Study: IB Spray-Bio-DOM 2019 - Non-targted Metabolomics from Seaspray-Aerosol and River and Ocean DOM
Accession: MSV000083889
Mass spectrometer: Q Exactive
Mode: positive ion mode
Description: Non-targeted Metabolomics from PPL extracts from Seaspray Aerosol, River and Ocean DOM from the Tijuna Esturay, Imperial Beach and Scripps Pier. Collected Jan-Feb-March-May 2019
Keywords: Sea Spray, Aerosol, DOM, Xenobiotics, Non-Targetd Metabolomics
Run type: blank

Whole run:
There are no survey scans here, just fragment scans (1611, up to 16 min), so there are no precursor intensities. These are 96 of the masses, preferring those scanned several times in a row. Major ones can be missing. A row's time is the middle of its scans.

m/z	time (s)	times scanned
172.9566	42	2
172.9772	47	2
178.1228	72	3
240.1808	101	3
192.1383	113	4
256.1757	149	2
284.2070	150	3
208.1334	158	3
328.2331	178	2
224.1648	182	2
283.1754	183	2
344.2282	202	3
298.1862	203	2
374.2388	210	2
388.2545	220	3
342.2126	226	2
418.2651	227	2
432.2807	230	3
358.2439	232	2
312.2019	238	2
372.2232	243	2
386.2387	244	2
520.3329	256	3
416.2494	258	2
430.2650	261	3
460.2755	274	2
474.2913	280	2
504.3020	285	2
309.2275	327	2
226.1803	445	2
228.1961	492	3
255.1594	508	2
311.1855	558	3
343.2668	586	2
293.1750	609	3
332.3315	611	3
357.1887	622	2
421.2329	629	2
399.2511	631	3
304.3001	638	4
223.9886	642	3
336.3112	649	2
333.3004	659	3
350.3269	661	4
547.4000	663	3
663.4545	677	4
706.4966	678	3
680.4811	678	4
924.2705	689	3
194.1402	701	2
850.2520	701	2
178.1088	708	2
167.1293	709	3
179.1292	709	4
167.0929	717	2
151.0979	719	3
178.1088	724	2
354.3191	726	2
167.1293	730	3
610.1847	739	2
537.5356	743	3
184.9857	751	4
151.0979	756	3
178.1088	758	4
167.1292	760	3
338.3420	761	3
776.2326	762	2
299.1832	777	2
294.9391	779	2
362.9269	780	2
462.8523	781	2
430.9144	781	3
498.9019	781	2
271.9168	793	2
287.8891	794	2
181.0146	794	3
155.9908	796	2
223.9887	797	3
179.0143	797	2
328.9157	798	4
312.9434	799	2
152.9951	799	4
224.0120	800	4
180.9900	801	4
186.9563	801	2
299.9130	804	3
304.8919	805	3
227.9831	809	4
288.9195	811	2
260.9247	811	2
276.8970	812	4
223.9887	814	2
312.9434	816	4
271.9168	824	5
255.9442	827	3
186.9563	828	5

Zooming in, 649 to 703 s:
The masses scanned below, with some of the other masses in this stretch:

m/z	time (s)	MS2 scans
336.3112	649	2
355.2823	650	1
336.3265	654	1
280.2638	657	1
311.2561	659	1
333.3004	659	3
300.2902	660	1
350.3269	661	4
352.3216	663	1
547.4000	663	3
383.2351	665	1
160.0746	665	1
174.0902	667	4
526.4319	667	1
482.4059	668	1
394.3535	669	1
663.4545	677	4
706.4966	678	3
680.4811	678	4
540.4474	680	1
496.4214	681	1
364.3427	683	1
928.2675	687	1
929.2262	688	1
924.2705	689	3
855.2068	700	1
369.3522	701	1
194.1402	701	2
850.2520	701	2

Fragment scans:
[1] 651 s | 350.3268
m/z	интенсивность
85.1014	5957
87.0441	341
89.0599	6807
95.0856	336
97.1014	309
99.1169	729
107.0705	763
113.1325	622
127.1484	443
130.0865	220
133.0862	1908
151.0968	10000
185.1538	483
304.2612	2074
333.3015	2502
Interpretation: [M+NH4]+ of C19H40O4; a weak lead is 2-[2-(2-tridecoxyethoxy)ethoxy]ethanol, CCCCCCCCCCCCCOCCOCCOCCO or something close to it. Likely class: Organooxygen compounds.
Fragment ions:
- 85.1014 C6H13+
- 99.1169 C7H15+
- 107.0705 C4H11O3+
- 113.1325 C8H17+
- 127.1484 C9H19+
- 151.0968 C6H15O4+
- 185.1538 C11H21O2+

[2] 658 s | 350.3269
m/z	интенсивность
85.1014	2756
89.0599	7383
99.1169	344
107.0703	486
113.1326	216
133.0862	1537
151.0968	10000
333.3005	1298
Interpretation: [M+NH4]+ of C19H40O4; a weak lead is 2-[2-(2-tridecoxyethoxy)ethoxy]ethanol, CCCCCCCCCCCCCOCCOCCOCCO or something close to it. Likely class: Organooxygen compounds.
Fragment ions:
- 85.1014 C6H13+
- 107.0703 C4H11O3+
- 151.0968 C6H15O4+
- 333.3005 C19H41O4+ loss of NH3

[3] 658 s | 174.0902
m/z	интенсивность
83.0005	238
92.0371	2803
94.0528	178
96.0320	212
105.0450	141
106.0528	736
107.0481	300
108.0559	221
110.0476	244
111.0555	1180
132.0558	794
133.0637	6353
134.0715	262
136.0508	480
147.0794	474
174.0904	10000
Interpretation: By mass alone: 132.0558 C7H6N3+. No confident formula. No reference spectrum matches.

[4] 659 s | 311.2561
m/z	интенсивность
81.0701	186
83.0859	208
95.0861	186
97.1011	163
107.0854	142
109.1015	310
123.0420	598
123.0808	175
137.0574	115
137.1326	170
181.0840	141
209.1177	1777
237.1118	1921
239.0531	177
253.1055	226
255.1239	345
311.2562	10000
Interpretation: Composition C17H36NaO3+; not identified further. This ion alone may not settle the call.

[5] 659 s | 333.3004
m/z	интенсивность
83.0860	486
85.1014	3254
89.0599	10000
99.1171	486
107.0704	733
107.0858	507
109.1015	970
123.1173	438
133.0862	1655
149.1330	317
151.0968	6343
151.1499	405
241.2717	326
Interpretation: Elutes with scan 1, and the two masses fit one molecule, C19H40O4, as [M+NH4]+ there and [M+H]+ here. [M+H]+ of C19H40O4; a weak lead is 2-[2-(2-tridecoxyethoxy)ethoxy]ethanol, CCCCCCCCCCCCCOCCOCCOCCO or something close to it. Likely class: Organooxygen compounds.
Fragment ions:
- 83.0860 C6H11+
- 85.1014 C6H13+
- 99.1171 C7H15+
- 107.0704 C4H11O3+
- 107.0858 C8H11+
- 109.1015 C8H13+
- 123.1173 C9H15+
- 151.0968 C6H15O4+

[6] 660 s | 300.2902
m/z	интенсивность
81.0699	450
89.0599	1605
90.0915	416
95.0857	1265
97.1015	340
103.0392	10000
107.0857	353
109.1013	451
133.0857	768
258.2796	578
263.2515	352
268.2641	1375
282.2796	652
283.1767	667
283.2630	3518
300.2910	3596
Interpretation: Composition C18H38NO2+; not identified further.

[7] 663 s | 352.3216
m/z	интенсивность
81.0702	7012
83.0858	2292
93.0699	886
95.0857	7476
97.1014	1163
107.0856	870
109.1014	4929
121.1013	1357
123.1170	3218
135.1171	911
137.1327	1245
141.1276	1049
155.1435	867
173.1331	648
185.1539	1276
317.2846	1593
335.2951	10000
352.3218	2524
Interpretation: Tentatively the lipid FA 22:3 (C22H38O2, [M+NH4]+).
Fragment ions:
- 81.0702 C6H9+
- 83.0858 C6H11+
- 93.0699 C7H9+
- 95.0857 C7H11+
- 97.1014 C7H13+
- 107.0856 C8H11+
- 109.1014 C8H13+
- 121.1013 C9H13+
- 123.1170 C9H15+
- 135.1171 C10H15+
- 137.1327 C10H17+
- 141.1276 C9H17O+
- 155.1435 C10H19O+
- 173.1331 C13H17+
- 185.1539 C11H21O2+
- 317.2846 C22H37O+ loss of H2O + NH3
- 335.2951 C22H39O2+ loss of NH3
- 352.3218 C22H42NO2+ precursor

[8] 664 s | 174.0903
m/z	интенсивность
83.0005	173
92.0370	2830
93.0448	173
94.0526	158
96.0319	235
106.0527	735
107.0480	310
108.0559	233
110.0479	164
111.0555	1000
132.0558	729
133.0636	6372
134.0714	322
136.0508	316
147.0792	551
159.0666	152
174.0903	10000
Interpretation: By mass alone: 134.0714 C7H8N3+, 132.0558 C7H6N3+. No confident formula. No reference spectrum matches.

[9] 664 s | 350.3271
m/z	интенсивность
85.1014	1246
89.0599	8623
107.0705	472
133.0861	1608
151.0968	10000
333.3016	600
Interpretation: [M+NH4]+ of C19H40O4; a weak lead is 2-[2-(2-tridecoxyethoxy)ethoxy]ethanol, CCCCCCCCCCCCCOCCOCCOCCO or something close to it. Likely class: Organooxygen compounds.
Fragment ions:
- 85.1014 C6H13+
- 107.0705 C4H11O3+
- 151.0968 C6H15O4+

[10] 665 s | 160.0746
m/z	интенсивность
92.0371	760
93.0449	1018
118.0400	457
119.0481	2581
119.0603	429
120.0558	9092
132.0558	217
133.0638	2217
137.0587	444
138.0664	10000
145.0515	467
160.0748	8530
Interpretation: Losses from the precursor: HCN to 133.0638. By mass alone: 120.0558 C6H6N3+, 93.0449 C5H5N2+. No confident formula. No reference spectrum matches.

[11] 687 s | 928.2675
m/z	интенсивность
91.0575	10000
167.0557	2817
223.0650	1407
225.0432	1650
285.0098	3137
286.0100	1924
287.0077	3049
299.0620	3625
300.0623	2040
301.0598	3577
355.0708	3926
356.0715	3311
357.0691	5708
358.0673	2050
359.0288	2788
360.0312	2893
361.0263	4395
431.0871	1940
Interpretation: No confident formula. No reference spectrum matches.

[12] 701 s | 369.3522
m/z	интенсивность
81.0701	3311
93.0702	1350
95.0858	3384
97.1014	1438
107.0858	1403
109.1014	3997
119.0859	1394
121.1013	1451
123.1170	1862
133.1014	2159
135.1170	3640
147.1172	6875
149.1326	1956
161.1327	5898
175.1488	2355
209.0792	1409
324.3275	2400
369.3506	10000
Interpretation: Composition C27H45+; not identified further. Likely class: Steroids and steroid derivatives.
Fragment ions:
- 81.0701 C6H9+
- 93.0702 C7H9+
- 95.0858 C7H11+
- 97.1014 C7H13+
- 107.0858 C8H11+
- 109.1014 C8H13+
- 119.0859 C9H11+
- 121.1013 C9H13+
- 123.1170 C9H15+
- 133.1014 C10H13+
- 135.1170 C10H15+
- 147.1172 C11H15+
- 149.1326 C11H17+
- 161.1327 C12H17+
- 175.1488 C13H19+
- 369.3506 C27H45+ precursor

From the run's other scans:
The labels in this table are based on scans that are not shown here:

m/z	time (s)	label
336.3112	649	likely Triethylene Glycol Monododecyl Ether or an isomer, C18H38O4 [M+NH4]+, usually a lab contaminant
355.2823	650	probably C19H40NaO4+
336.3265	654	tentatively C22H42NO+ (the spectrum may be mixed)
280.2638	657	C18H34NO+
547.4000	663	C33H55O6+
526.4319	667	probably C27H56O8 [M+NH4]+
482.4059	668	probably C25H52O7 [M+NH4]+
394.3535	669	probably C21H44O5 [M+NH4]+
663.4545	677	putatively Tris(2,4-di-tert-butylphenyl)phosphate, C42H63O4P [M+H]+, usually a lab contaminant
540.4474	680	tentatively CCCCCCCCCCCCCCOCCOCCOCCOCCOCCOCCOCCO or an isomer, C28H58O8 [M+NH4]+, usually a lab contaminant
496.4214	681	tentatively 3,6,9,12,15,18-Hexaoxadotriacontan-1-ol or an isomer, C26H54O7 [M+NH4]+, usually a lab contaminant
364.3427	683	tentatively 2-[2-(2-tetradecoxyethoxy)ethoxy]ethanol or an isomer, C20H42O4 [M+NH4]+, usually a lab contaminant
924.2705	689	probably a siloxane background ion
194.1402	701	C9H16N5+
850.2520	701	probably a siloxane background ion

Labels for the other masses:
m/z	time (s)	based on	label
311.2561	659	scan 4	probably C17H36NaO3+
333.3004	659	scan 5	tentatively 2-[2-(2-tridecoxyethoxy)ethoxy]ethanol or an isomer, C19H40O4 [M+H]+, usually a lab contaminant
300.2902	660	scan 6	probably C18H38NO2+
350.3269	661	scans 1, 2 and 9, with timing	probably [M+NH4]+ of the molecule that gives 333.3004 (tentatively 2-[2-(2-tridecoxyethoxy)ethoxy]ethanol or an isomer), usually a lab contaminant
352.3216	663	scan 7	tentatively FA 22:3, C22H38O2 [M+NH4]+
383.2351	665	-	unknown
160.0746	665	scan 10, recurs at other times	unknown (perhaps background, or a peak's tail)
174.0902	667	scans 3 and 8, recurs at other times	unknown (perhaps background, or a peak's tail)
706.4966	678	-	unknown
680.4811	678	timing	probably [M+NH4]+ of the molecule that gives 663.4545 (putatively Tris(2,4-di-tert-butylphenyl)phosphate), usually a lab contaminant
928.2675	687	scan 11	unknown
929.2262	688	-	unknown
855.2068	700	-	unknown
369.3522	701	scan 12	C27H45+

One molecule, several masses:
- At 659 s, 2 masses probably come from one molecule, tentatively 2-[2-(2-tridecoxyethoxy)ethoxy]ethanol or an isomer (C19H40O4), usually a lab contaminant: 333.3004 [M+H]+ and 350.3269 [M+NH4]+.
- At 677 s, 2 masses probably come from one molecule, putatively Tris(2,4-di-tert-butylphenyl)phosphate (C42H63O4P), usually a lab contaminant: 663.4545 [M+H]+ and 680.4811 [M+NH4]+.